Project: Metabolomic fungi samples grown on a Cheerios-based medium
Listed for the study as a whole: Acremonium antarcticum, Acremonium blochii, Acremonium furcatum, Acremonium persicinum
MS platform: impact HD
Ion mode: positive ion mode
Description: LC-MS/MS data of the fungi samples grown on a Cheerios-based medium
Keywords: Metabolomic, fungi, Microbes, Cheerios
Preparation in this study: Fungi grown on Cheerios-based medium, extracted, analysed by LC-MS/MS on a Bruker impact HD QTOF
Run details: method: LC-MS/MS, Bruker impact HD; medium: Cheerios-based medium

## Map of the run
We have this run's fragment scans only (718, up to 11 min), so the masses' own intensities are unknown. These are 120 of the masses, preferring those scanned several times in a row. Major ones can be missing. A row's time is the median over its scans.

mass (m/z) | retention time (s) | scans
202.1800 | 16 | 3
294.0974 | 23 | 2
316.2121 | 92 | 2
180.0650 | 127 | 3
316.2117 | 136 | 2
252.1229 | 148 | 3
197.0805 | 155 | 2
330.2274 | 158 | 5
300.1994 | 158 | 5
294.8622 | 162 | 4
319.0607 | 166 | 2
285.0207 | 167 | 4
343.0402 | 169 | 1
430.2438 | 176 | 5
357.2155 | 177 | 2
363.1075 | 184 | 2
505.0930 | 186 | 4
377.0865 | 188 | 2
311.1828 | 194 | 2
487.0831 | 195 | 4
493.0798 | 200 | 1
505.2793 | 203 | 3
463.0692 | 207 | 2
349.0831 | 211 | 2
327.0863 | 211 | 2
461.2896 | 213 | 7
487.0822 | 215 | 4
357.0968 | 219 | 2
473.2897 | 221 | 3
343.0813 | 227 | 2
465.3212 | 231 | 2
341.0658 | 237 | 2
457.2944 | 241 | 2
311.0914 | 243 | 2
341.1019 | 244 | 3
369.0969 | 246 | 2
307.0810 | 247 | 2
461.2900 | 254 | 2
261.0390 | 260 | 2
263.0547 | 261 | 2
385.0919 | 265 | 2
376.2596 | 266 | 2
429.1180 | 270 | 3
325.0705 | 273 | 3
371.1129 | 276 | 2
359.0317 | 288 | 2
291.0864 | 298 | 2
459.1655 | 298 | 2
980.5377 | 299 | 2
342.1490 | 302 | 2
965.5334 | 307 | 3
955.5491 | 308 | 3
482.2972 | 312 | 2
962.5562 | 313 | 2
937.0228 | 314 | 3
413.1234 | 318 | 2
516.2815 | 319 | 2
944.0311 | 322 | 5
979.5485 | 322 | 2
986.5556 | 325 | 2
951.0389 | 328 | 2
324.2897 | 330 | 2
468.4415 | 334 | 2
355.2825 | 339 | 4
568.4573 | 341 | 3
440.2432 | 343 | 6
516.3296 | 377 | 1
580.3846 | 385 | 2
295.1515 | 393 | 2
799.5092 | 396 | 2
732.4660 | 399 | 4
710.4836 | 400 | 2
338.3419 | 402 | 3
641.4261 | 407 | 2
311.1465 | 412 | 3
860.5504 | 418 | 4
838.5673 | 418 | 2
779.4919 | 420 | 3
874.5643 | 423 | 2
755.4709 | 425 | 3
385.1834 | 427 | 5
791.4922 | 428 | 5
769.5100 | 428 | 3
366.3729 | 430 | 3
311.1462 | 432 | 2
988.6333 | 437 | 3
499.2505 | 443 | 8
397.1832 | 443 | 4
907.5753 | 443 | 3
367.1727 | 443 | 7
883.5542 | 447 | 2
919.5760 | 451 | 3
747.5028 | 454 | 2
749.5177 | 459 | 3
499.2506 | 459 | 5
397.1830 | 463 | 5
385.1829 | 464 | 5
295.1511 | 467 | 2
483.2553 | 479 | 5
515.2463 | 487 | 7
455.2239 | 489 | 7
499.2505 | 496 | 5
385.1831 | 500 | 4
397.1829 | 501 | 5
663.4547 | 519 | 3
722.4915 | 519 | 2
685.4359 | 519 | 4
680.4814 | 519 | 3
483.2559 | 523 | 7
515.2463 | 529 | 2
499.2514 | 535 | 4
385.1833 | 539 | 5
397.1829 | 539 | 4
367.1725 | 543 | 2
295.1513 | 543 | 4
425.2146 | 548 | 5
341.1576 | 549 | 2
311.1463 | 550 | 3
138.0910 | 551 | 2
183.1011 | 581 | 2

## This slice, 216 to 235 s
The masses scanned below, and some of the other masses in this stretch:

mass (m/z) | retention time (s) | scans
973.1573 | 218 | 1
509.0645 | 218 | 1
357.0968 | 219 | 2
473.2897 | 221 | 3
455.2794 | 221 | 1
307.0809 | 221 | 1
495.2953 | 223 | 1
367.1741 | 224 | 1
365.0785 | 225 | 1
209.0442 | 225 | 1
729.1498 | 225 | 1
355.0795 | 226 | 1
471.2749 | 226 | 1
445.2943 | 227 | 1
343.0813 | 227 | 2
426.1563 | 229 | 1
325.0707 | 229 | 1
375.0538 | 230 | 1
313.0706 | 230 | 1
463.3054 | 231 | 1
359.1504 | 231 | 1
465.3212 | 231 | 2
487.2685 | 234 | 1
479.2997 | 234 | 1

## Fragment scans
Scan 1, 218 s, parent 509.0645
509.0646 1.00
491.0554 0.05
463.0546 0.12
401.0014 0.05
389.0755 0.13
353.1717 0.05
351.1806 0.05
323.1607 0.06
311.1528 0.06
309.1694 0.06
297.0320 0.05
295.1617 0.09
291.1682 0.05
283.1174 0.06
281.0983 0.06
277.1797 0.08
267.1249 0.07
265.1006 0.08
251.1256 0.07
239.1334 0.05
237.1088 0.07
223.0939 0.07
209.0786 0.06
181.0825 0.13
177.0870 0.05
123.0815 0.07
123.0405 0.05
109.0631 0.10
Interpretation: Tentative composition C21H23ClNaO9S+. This ion alone may not settle the call.

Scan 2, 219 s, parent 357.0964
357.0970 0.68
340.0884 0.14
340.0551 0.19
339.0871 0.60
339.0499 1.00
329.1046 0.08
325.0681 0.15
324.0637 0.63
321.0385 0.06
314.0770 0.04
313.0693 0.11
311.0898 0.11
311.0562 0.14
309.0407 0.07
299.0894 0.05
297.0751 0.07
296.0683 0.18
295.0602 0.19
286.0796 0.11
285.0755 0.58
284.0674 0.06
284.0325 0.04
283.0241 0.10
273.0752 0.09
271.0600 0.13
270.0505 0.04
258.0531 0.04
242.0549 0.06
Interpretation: Composition C19H17O7+; not identified further. This scan alone may not settle the call.

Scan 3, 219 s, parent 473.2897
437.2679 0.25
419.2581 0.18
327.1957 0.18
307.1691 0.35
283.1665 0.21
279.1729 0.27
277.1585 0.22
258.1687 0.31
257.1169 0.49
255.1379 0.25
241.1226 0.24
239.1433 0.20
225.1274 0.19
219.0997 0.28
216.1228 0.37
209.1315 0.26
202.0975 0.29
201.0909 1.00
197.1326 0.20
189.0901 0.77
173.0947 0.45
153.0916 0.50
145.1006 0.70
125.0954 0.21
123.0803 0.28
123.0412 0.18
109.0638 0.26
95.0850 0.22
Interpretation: Composition C28H41O6+; not identified further.
Fragment ions: 437.2679 C28H37O4+ (loss of 2 H2O); 279.1729 C20H23O+; 257.1169 C16H17O3+; 255.1379 C17H19O2+; 225.1274 C16H17O+; 209.1315 C16H17+; 202.0975 C13H14O2+•; 201.0909 C13H13O2+; 197.1326 C15H17+; 189.0901 C12H13O2+; 173.0947 C12H13O+; 145.1006 C11H13+; 125.0954 C8H13O+; 109.0638 C7H9O+; 95.0850 C7H11+

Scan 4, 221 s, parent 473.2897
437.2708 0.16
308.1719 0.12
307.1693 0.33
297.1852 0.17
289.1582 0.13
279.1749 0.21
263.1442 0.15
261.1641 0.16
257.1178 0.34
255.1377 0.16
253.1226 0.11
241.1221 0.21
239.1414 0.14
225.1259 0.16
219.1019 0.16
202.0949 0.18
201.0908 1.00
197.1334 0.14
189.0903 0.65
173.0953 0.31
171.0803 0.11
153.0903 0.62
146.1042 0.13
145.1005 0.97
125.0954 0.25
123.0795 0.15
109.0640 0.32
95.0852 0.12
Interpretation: Composition C28H41O6+; not identified further.
Fragment ions: 255.1377 C17H19O2+; 241.1221 C16H17O2+; 239.1414 C17H19O+; 225.1259 C16H17O+; 201.0908 C13H13O2+; 189.0903 C12H13O2+; 173.0953 C12H13O+; 171.0803 C12H11O+; 153.0903 C9H13O2+; 145.1005 C11H13+; 125.0954 C8H13O+; 109.0640 C7H9O+; 95.0852 C7H11+

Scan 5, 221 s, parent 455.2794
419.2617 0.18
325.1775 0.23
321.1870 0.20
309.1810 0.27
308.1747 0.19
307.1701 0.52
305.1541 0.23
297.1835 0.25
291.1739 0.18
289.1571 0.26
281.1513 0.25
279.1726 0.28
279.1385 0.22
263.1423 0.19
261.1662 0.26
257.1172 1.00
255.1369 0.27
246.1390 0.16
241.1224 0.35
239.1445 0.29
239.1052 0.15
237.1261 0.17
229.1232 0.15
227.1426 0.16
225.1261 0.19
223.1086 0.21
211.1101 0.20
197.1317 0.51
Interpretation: Tentative composition C28H39O5+.
Fragment ions: 297.1835 C20H25O2+; 291.1739 C21H23O+; 279.1726 C20H23O+; 263.1423 C19H19O+; 257.1172 C16H17O3+; 255.1369 C17H19O2+; 246.1390 C19H18+•; 241.1224 C16H17O2+; 239.1052 C16H15O2+; 237.1261 C17H17O+; 227.1426 C16H19O+; 225.1261 C16H17O+; 211.1101 C15H15O+; 197.1317 C15H17+

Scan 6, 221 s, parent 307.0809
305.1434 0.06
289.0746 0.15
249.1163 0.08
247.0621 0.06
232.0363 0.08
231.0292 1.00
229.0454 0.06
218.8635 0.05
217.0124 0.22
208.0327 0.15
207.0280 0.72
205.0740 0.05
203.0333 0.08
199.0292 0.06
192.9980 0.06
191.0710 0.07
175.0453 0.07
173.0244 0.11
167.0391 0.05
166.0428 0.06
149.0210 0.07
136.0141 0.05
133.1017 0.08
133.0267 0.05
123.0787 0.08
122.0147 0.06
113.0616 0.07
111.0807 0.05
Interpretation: Likely formula C15H14O7 ([M+H]+, ion C15H15O7+).

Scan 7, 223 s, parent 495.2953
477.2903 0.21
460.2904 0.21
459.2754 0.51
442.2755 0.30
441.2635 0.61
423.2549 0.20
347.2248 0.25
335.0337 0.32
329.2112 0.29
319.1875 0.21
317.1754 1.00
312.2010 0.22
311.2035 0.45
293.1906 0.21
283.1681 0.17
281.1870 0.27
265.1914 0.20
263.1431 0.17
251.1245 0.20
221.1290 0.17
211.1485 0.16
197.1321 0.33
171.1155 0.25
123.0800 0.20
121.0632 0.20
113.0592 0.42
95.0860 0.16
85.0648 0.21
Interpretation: Tentative composition C27H43O8+.

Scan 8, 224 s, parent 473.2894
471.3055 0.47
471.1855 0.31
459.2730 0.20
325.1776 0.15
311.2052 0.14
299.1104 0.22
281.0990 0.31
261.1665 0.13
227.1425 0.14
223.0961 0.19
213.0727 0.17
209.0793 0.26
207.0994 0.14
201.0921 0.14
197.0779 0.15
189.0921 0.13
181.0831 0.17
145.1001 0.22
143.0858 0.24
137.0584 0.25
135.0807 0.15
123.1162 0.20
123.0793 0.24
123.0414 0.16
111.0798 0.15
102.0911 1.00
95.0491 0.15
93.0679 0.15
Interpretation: Tentative composition C28H41O6+. Much of the strong signal is not assigned to this ion.

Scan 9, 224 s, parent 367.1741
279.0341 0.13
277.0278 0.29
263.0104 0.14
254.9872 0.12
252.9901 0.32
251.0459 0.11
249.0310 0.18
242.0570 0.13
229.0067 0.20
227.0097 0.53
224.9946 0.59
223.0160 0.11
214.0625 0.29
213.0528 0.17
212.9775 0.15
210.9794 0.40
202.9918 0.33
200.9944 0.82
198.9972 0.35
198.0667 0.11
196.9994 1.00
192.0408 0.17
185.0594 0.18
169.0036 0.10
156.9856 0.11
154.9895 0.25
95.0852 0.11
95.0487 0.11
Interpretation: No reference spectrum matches. No formula scored well. Small ions: 95.0852 C7H11+, 95.0487 C6H7O+.

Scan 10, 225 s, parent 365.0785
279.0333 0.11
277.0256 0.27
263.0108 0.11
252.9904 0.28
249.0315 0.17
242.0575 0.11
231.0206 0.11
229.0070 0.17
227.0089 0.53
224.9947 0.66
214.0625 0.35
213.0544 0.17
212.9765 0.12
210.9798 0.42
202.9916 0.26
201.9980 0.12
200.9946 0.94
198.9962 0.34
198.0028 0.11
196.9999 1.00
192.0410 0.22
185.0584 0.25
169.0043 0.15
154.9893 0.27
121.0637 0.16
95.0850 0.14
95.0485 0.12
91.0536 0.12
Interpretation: [M+H]+ of C18H17ClO6: radicicol, CC1CC2OC2C=CC=CC(=O)Cc2c(Cl)c(O)cc(O)c2C(=O)O1, or an isomer much like it.
Chance of each structure for C18H17ClO6 [M+H]+: radicicol, CC1CC2OC2C=CC=CC(=O)Cc2c(Cl)c(O)cc(O)c2C(=O)O1, p=42%; CC1CC2CC(=CC=CC(=O)Cc3c(Cl)c(O)cc(O)c3C(=O)O1)O2, p=6%; none of these, p=52%
Fragment ions: 277.0256 C14H10ClO4+ (loss of C4H8O2); 231.0206 C13H8ClO2+; 227.0089 C10H8ClO4+; 224.9947 C10H6ClO4+; 214.0625 C13H10O3+•; 213.0544 C13H9O3+; 200.9946 C8H6ClO4+; 196.9999 C9H6ClO3+; 192.0410 C10H8O4+•; 185.0584 C12H9O2+; 169.0043 C8H6ClO2+; 154.9893 C7H4ClO2+; 121.0637 C8H9O+; 95.0850 C7H11+; 95.0485 C6H7O+; 91.0536 C7H7+

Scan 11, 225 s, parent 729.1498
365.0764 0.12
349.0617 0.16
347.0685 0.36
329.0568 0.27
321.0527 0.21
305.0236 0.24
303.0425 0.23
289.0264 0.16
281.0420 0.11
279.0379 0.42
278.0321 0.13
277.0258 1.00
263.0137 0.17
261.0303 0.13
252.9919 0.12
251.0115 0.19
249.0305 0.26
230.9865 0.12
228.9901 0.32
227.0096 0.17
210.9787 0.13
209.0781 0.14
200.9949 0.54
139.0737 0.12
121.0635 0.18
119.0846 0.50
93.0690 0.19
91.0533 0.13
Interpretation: Comes out with scan 10, and the two masses fit one molecule, C18H17ClO6, as [M+H]+ there and [2M+H]+ here. That would make the ion C36H35Cl2O12+.
Fragment ions: 365.0764 C18H18ClO6+; 349.0617 C21H14ClO3+; 329.0568 C18H14ClO4+; 279.0379 C8H17Cl2O6+; 277.0258 C14H10ClO4+; 261.0303 C14H10ClO3+; 249.0305 C13H10ClO3+; 227.0096 C10H8ClO4+; 210.9787 C9H4ClO4+; 200.9949 C8H6ClO4+; 121.0635 C8H9O+; 119.0846 C9H11+; 93.0690 C7H9+; 91.0533 C7H7+

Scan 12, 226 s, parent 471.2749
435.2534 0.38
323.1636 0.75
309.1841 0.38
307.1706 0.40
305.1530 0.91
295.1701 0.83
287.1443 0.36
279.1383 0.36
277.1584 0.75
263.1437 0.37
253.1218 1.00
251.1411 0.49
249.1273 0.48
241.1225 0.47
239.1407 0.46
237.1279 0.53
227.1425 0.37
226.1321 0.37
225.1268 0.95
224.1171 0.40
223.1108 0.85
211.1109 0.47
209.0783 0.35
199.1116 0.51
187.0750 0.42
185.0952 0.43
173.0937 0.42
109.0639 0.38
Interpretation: Tentatively Desisobutyrylciclesonide, CC12C=CC(=O)C=C1CCC1C2C(O)CC2(C)C1CC1OC(C3CCCCC3)OC12C(=O)CO or a related isomer (C28H38O6, [M+H]+).

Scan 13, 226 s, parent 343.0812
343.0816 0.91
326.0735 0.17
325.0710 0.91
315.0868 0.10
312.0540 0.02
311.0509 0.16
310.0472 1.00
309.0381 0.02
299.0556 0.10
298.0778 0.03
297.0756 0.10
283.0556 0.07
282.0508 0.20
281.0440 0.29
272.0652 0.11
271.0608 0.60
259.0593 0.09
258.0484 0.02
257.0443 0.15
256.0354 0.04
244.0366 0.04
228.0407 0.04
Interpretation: Composition C18H15O7+; not identified further.

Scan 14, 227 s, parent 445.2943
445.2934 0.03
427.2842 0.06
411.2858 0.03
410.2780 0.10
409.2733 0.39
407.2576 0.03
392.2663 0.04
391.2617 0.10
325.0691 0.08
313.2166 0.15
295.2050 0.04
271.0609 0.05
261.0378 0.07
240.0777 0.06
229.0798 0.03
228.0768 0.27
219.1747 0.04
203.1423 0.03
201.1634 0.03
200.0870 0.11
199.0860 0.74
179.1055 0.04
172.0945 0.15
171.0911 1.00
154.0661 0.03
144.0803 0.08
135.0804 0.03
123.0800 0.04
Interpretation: Composition C27H41O5+; not identified further. This scan alone may not settle the call. Much of the strong signal is not assigned to this ion.

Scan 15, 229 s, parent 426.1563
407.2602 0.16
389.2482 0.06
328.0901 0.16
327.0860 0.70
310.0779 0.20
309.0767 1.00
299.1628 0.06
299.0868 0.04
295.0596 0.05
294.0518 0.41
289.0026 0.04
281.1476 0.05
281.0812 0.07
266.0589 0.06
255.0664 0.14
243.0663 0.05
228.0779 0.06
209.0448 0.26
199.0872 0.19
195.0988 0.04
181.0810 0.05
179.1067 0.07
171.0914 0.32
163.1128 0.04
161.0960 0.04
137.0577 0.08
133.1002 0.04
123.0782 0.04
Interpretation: Likely formula C24H19N5O3 ([M+H]+, ion C24H20N5O3+). This scan alone may not settle the call.
Chance of each structure for C24H21N5O4 [M+H-H2O]+: BRD-K35234321-001-01-9, CC1C(=O)N2c3ccccc3C3(O)CC4C(=O)NC(C)(c5nc6ccccc6c(=O)n54)N1C23, p=16%; Fumiquinazoline, CC1NC2N(C1=O)c1ccccc1C21CC2C(=O)NC(C)(O1)c1nc3ccccc3c(=O)n12, p=8%; Cottoquinazoline F, CC1NC2N(C1=O)c1ccccc1C21CC2C(=O)N(C)C(O1)c1nc3ccccc3c(=O)n12, p=3%; none of these, p=73%
Fragment ions: 327.0860 C19H11N4O2+ (loss of C5H9NO); 171.0914 C11H11N2+; 161.0960 C11H13O+; 133.1002 C10H13+

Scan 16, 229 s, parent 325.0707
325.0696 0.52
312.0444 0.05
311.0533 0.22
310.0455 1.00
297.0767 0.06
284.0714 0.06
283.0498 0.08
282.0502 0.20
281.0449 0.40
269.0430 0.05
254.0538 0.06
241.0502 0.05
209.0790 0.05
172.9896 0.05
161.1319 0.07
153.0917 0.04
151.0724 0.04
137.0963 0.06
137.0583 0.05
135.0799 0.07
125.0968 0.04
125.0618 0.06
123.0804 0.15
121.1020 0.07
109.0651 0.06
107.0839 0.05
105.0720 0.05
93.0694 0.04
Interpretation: Composition C18H13O6+; not identified further. This ion alone may not settle the call.
Fragment ions: 325.0696 precursor; 311.0533 C17H11O6+ (loss of CH2); 310.0455 C17H10O6+•; 269.0430 C15H9O5+ (loss of C3H4O)

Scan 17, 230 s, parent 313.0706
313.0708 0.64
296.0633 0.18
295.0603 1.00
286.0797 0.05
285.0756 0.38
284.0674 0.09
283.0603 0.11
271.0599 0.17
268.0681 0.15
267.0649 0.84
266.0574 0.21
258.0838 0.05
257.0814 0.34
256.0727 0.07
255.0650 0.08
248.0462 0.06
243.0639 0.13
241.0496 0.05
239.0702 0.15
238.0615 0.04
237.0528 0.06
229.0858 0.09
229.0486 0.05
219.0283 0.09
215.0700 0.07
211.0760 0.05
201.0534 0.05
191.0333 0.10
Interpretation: Likely formula C17H12O6 ([M+H]+, ion C17H13O6+).

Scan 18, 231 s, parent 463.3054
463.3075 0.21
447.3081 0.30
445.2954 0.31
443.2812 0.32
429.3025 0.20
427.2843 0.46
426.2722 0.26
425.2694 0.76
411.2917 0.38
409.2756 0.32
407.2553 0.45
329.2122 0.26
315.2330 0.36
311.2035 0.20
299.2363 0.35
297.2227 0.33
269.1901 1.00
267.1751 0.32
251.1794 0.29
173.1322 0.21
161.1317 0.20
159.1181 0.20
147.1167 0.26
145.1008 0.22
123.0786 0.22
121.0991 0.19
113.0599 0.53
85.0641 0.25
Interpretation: Tentative composition C27H43O6+.

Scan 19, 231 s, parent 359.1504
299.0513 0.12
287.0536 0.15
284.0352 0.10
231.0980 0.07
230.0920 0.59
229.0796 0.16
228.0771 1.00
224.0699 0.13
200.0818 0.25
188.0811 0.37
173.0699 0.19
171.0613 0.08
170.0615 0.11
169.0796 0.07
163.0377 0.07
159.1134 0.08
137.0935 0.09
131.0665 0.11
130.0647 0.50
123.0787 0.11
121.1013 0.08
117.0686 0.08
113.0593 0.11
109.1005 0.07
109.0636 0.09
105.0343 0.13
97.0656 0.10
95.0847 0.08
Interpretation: Likely formula C21H18N4O2 ([M+H]+, ion C21H19N4O2+).
Fragment ions: 230.0920 C12H12N3O2+; 224.0699 C14H10NO2+; 200.0818 C11H10N3O+; 188.0811 C10H10N3O+; 173.0699 C10H9N2O+; 130.0647 C9H8N+; 121.1013 C9H13+; 117.0686 C9H9+; 113.0593 C6H9O2+; 109.0636 C7H9O+; 95.0847 C7H11+

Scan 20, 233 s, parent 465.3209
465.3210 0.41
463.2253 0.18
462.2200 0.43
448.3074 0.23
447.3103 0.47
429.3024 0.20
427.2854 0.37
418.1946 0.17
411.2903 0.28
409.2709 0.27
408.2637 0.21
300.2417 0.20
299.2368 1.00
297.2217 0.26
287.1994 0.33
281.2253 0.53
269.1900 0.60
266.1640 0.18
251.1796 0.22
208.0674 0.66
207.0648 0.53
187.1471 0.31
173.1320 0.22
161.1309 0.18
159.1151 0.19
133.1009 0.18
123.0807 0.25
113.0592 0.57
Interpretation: Tentative composition C27H45O6+.

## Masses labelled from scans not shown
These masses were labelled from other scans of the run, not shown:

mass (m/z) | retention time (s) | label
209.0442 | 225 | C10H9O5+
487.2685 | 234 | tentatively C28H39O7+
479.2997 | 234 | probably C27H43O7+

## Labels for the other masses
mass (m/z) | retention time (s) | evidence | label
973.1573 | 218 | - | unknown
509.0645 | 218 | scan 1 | tentatively C21H23ClNaO9S+
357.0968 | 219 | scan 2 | probably C19H17O7+
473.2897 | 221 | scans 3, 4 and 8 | C28H41O6+
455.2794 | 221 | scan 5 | tentatively C28H39O5+
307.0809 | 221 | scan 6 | probably C15H14O7 [M+H]+
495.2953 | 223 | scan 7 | tentatively C27H43O8+
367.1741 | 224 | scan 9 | unknown
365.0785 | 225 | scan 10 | radicicol or an isomer, C18H17ClO6 [M+H]+
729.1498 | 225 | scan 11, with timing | probably [2M+H]+ of the molecule that gives 365.0785 (radicicol or an isomer)
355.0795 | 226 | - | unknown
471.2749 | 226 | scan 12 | tentatively Desisobutyrylciclesonide or an isomer, C28H38O6 [M+H]+
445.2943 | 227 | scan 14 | probably C27H41O5+ (the spectrum may be mixed)
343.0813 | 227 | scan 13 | probably C18H15O7+
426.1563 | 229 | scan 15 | probably C24H19N5O3 [M+H]+
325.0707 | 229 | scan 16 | probably C18H13O6+
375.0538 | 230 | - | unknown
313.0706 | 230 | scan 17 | probably C17H12O6 [M+H]+
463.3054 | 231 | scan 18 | tentatively C27H43O6+
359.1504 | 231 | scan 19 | probably C21H18N4O2 [M+H]+
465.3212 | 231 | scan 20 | tentatively C27H45O6+

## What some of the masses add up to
- At 225 s, 2 masses probably come from one molecule, radicicol or an isomer (C18H17ClO6): 365.0785 [M+H]+ and 729.1498 [2M+H]+.